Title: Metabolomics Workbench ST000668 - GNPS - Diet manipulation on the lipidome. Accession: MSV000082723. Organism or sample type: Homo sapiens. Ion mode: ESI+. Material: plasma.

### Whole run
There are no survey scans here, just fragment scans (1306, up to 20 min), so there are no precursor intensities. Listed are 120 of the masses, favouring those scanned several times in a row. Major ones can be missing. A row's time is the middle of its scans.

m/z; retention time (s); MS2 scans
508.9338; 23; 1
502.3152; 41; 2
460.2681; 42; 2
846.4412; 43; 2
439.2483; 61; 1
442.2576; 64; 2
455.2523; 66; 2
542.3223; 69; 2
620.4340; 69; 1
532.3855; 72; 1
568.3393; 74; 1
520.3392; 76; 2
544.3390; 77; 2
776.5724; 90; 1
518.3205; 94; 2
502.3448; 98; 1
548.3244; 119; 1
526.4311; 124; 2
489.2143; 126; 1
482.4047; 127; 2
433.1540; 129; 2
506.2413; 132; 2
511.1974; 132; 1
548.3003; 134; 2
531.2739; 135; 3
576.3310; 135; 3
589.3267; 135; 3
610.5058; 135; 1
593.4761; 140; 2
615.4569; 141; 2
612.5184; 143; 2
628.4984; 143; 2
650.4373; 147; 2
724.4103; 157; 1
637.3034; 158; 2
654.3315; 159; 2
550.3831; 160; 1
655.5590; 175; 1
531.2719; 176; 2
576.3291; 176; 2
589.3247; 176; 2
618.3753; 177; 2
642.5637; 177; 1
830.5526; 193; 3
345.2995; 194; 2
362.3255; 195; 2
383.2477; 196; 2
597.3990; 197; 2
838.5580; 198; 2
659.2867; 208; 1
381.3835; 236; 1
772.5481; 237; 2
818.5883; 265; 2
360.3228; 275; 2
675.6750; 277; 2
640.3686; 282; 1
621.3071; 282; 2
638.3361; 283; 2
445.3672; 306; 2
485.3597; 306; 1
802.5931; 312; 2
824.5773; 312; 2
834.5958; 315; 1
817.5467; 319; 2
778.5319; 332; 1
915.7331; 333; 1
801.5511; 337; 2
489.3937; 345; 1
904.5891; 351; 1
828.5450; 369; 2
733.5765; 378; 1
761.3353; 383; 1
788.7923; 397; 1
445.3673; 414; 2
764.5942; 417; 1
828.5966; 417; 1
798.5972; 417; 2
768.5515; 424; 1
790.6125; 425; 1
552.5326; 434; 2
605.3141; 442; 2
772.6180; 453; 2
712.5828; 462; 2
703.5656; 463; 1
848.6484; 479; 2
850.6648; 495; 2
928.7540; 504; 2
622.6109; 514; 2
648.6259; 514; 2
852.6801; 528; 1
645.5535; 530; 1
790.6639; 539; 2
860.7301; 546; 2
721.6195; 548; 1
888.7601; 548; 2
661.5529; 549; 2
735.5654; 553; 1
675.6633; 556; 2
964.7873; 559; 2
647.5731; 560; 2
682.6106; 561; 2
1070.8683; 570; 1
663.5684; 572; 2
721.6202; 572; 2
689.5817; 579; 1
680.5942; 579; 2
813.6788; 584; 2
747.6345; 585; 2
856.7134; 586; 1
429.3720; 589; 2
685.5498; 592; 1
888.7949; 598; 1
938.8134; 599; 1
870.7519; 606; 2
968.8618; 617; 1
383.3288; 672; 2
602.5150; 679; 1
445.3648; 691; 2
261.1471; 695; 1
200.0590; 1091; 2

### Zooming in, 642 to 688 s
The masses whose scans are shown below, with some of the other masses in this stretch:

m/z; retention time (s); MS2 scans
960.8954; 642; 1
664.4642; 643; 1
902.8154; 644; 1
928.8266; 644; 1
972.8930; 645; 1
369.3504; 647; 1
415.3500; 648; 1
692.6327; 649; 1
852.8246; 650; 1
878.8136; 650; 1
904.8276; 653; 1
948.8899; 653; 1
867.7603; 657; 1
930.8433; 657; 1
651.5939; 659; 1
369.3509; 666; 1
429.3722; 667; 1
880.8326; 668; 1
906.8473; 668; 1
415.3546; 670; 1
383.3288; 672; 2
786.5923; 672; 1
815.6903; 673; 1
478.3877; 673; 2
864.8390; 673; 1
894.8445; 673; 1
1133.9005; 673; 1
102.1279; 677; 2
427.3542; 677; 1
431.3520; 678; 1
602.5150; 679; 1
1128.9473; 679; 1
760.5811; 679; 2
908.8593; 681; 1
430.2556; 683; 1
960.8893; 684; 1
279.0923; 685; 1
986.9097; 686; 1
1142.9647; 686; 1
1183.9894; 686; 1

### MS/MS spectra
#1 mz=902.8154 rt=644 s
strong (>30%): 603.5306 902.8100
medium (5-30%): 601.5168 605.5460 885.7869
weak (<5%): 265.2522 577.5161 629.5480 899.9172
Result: Level 3: TG 54:3 | C57H104O6 | [M+NH4]+.
Assigned peaks: m/z 902.8100 C57H108NO6+ precursor | m/z 885.7869 C57H105O6+ | m/z 629.5480 C41H73O4+ | m/z 605.5460 C39H73O4+ | m/z 603.5306 C39H71O4+ | m/z 601.5168 C39H69O4+

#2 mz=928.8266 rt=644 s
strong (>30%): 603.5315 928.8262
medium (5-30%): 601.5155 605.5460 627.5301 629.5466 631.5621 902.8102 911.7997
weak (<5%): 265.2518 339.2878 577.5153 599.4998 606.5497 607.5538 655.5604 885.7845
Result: Composition C59H110NO6+; not identified further. (p = 1.00). Likely class: Glycerolipids.
Assigned peaks: m/z 928.8262 C59H110NO6+ precursor | m/z 911.7997 C59H107O6+ | m/z 902.8102 C57H108NO6+ | m/z 655.5604 C43H75O4+ | m/z 631.5621 C41H75O4+ | m/z 629.5466 C41H73O4+ | m/z 627.5301 C41H71O4+ | m/z 605.5460 C39H73O4+ | m/z 603.5315 C39H71O4+ | m/z 601.5155 C39H69O4+ | m/z 577.5153 C37H69O4+

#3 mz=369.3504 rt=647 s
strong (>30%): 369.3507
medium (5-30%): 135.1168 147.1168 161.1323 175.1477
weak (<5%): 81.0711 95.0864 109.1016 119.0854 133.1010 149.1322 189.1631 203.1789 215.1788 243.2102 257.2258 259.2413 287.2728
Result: Composition C27H45+; not identified further. (p = 1.00). Likely class: Steroids and steroid derivatives.
Assigned peaks: m/z 369.3507 C27H45+ precursor | m/z 287.2728 C21H35+ | m/z 259.2413 C19H31+ | m/z 257.2258 C19H29+ | m/z 243.2102 C18H27+ | m/z 215.1788 C16H23+ | m/z 203.1789 C15H23+ | m/z 189.1631 C14H21+ | m/z 175.1477 C13H19+ | m/z 161.1323 C12H17+ | m/z 149.1322 C11H17+ | m/z 147.1168 C11H15+ | m/z 135.1168 C10H15+ | m/z 133.1010 C10H13+ | m/z 119.0854 C9H11+ | m/z 109.1016 C8H13+ | m/z 95.0864 C7H11+

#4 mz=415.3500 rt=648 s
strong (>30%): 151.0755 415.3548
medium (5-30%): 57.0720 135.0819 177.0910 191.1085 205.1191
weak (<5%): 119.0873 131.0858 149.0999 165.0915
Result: Ranked ion formulas (unconfirmed): C23H47N2O4+, score 0.53. Top candidate: [M+H]+ of C23H46N2O4. If C23H47N2O4+: peaks explained: 205.1191 C8H17N2O4+, 177.0910 C11H13O2+, 165.0915 C10H13O2+, 151.0755 C9H11O2+. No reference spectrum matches.

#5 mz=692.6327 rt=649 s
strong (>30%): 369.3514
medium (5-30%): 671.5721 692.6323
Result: [M+NH4]+ of CE 20:3, C47H78O2 (rule-based lipid annotation). Double-bond position and branching are not determined.
Assigned peaks: m/z 692.6323 C47H82NO2+ precursor | m/z 369.3514 C27H45+

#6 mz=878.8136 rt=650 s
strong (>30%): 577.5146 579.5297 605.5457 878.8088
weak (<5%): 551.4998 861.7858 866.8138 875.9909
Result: Level 3: TG 52:1 | C55H104O6 | [M+NH4]+. Sum composition; the individual chains are not resolved.
Assigned peaks: m/z 878.8088 C55H108NO6+ precursor | m/z 605.5457 C39H73O4+ | m/z 579.5297 C37H71O4+ | m/z 577.5146 C37H69O4+

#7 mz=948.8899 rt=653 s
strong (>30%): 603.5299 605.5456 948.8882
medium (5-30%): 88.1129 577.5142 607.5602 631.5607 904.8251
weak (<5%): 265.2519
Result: Ion C60H118NO6+, likely [M+NH4]+ of C60H114O6; structure open. (p = 0.93). Likely class: Glycerolipids.
Assigned peaks: m/z 948.8882 C60H118NO6+ precursor | m/z 904.8251 C57H110NO6+ | m/z 605.5456 C39H73O4+ | m/z 577.5142 C37H69O4+

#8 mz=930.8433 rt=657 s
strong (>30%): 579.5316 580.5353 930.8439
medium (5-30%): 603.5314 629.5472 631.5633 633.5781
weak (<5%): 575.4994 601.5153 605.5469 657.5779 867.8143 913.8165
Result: triacylglycerol; TG 56:3; C59H108O6; [M+NH4]+.
Assigned peaks: m/z 930.8439 C59H112NO6+ precursor | m/z 913.8165 C59H109O6+ | m/z 867.8143 C58H107O4+ | m/z 657.5779 C43H77O4+ | m/z 633.5781 C41H77O4+ | m/z 631.5633 C41H75O4+ | m/z 629.5472 C41H73O4+ | m/z 605.5469 C39H73O4+ | m/z 603.5314 C39H71O4+ | m/z 601.5153 C39H69O4+ | m/z 579.5316 C37H71O4+

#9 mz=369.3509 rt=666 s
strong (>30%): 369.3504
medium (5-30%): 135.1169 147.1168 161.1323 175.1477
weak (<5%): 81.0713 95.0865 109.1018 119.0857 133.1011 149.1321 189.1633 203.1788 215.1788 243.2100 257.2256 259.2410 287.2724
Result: Composition C27H45+; not identified further. (p = 1.00). Likely class: Steroids and steroid derivatives.
Assigned peaks: m/z 369.3504 C27H45+ precursor | m/z 287.2724 C21H35+ | m/z 259.2410 C19H31+ | m/z 257.2256 C19H29+ | m/z 243.2100 C18H27+ | m/z 215.1788 C16H23+ | m/z 203.1788 C15H23+ | m/z 189.1633 C14H21+ | m/z 175.1477 C13H19+ | m/z 161.1323 C12H17+ | m/z 149.1321 C11H17+ | m/z 147.1168 C11H15+ | m/z 135.1169 C10H15+ | m/z 133.1011 C10H13+ | m/z 119.0857 C9H11+ | m/z 109.1018 C8H13+

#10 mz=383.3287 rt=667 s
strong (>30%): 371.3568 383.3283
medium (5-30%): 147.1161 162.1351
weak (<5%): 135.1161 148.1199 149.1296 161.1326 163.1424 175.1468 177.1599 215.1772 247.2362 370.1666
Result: Best ion formula, uncertain: C27H43O+. This scan alone may not settle the call. Much of the strong signal is not assigned to this ion.

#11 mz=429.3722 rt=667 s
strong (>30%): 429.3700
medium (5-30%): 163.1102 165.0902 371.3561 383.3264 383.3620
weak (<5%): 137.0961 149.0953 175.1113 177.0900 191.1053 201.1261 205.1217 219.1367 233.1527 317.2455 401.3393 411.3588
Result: Best ion formula, uncertain: C29H49O2+.

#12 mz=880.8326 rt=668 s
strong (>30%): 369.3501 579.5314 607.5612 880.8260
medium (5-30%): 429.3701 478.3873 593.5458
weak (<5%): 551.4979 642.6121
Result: Lipid: TG 52:0 (C55H106O6, [M+NH4]+). Only the total of carbons and double bonds is known.
Assigned peaks: m/z 880.8260 C55H110NO6+ precursor | m/z 607.5612 C39H75O4+ | m/z 593.5458 C38H73O4+ | m/z 579.5314 C37H71O4+ | m/z 478.3873 C29H52NO4+ | m/z 429.3701 C29H49O2+ | m/z 369.3501 C27H45+

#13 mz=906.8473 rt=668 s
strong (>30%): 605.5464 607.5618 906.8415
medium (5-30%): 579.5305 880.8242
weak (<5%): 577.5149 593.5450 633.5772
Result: [M+NH4]+ of TG 54:1, C57H108O6 (rule-based lipid annotation).
Assigned peaks: m/z 906.8415 C57H112NO6+ precursor | m/z 633.5772 C41H77O4+ | m/z 607.5618 C39H75O4+ | m/z 605.5464 C39H73O4+ | m/z 579.5305 C37H71O4+ | m/z 577.5149 C37H69O4+

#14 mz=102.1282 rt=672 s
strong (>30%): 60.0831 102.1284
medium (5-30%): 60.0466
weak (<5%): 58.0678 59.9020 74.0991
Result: Best ion formula, uncertain: C6H16N+. May be an in-source fragment.

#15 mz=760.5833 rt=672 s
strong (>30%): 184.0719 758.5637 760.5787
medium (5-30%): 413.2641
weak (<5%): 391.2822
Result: PC 34:1, C42H82NO8P, [M+H]+; phosphatidylcholine by its class-specific fragments. Sum composition; the individual chains are not resolved.
Assigned peaks: m/z 760.5787 C42H83NO8P+ precursor | m/z 413.2641 C19H42O7P+ | m/z 184.0719 C5H15NO4P+

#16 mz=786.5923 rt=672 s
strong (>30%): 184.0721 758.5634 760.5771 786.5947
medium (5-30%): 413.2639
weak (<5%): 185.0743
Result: Composition C44H85NO8P+; not identified further. (p = 0.98). Likely class: Glycerophospholipids.
Assigned peaks: m/z 786.5947 C44H85NO8P+ precursor | m/z 758.5634 C42H81NO8P+ | m/z 413.2639 C19H42O7P+ | m/z 184.0721 C5H15NO4P+

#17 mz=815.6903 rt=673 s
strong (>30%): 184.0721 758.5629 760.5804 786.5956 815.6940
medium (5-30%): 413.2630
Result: Best ion formula, uncertain: C47H96N2O6P+. Much of the strong signal is not assigned to this ion.

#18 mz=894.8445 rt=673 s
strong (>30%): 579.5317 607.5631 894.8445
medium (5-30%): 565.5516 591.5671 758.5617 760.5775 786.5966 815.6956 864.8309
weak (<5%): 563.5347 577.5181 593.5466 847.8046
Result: triacylglycerol; TG 53:0; C56H108O6; [M+NH4]+.
Assigned peaks: m/z 894.8445 C56H112NO6+ precursor | m/z 864.8309 C55H110NO5+ | m/z 607.5631 C39H75O4+ | m/z 591.5671 C39H75O3+ | m/z 579.5317 C37H71O4+ | m/z 565.5516 C37H73O3+

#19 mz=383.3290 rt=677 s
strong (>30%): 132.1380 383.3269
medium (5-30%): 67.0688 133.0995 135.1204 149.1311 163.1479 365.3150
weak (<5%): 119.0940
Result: Small ions: 163.1479 C12H19+, 132.1380 C7H18NO+. No confident formula. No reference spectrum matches.

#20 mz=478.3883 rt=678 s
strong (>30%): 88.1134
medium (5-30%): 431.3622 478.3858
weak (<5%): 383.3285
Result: Best ion formula, uncertain: C29H52NO4+. This scan alone may not settle the call.

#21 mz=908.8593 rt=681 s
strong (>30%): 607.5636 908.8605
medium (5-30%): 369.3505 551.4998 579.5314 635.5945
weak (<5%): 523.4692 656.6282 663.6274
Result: Level 3: TG 54:0 | C57H110O6 | [M+NH4]+. Sum composition; the individual chains are not resolved.
Assigned peaks: m/z 908.8605 C57H114NO6+ precursor | m/z 635.5945 C41H79O4+ | m/z 607.5636 C39H75O4+ | m/z 579.5314 C37H71O4+ | m/z 551.4998 C35H67O4+ | m/z 369.3505 C27H45+

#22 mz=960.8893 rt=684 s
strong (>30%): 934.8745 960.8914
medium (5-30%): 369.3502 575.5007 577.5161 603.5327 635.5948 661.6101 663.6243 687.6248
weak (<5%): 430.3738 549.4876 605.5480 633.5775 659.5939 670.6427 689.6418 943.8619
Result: Composition C61H118NO6+; not identified further. (p = 0.93). Likely class: Glycerolipids.
Assigned peaks: m/z 960.8914 C61H118NO6+ precursor | m/z 934.8745 C59H116NO6+ | m/z 689.6418 C45H85O4+ | m/z 687.6248 C45H83O4+ | m/z 663.6243 C43H83O4+ | m/z 661.6101 C43H81O4+ | m/z 659.5939 C43H79O4+ | m/z 635.5948 C41H79O4+ | m/z 633.5775 C41H77O4+ | m/z 605.5480 C39H73O4+ | m/z 603.5327 C39H71O4+ | m/z 577.5161 C37H69O4+ | m/z 575.5007 C37H67O4+ | m/z 369.3502 C27H45+

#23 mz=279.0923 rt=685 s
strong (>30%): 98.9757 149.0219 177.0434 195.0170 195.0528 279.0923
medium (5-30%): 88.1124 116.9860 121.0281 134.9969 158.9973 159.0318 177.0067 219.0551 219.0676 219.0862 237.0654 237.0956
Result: Reads as calcium adduct ion (CaC10H23O4S+). (p = 0.68)

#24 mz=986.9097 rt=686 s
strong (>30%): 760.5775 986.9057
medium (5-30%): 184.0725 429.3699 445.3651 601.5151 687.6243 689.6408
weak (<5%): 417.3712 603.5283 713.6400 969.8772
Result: [M+NH4]+ of TG 60:3, C63H116O6 (rule-based lipid annotation). Only the total of carbons and double bonds is known.
Assigned peaks: m/z 986.9057 C63H120NO6+ precursor | m/z 969.8772 C63H117O6+ | m/z 689.6408 C45H85O4+ | m/z 687.6243 C45H83O4+ | m/z 601.5151 C39H69O4+ | m/z 445.3651 C29H49O3+ | m/z 429.3699 C29H49O2+

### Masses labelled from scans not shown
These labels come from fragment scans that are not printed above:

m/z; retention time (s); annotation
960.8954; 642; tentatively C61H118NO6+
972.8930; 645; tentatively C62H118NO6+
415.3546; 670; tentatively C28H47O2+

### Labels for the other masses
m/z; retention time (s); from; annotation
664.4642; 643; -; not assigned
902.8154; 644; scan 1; TG 54:3, C57H104O6 [M+NH4]+
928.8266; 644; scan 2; C59H110NO6+
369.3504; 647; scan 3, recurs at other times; C27H45+ (perhaps background, or a peak's tail)
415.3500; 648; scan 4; not assigned
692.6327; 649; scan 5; CE 20:3, C47H78O2 [M+NH4]+
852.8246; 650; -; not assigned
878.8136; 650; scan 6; TG 52:1, C55H104O6 [M+NH4]+
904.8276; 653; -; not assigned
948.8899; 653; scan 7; probably C60H114O6 [M+NH4]+
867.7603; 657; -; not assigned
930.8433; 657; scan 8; TG 56:3, C59H108O6 [M+NH4]+
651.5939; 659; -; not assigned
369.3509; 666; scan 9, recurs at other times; C27H45+ (perhaps background, or a peak's tail)
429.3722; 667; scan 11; tentatively C29H49O2+
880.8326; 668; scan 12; TG 52:0, C55H106O6 [M+NH4]+
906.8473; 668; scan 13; TG 54:1, C57H108O6 [M+NH4]+
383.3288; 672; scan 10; tentatively C27H43O+ (the spectrum may be mixed)
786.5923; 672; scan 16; C44H85NO8P+
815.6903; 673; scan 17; tentatively C47H96N2O6P+ (the spectrum may be mixed)
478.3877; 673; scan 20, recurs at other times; tentatively C29H52NO4+ (perhaps background, or a peak's tail)
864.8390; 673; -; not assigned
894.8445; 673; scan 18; TG 53:0, C56H108O6 [M+NH4]+
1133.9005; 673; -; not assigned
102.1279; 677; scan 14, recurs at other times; tentatively C6H16N+ (perhaps background, or a peak's tail)
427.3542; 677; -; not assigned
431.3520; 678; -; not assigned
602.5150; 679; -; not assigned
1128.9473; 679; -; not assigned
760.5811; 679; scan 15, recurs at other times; PC 34:1, C42H82NO8P [M+H]+ (perhaps background, or a peak's tail)
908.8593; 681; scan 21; TG 54:0, C57H110O6 [M+NH4]+
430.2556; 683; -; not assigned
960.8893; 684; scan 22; C61H118NO6+
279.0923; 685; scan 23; probably a calcium adduct ion
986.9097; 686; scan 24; TG 60:3, C63H116O6 [M+NH4]+
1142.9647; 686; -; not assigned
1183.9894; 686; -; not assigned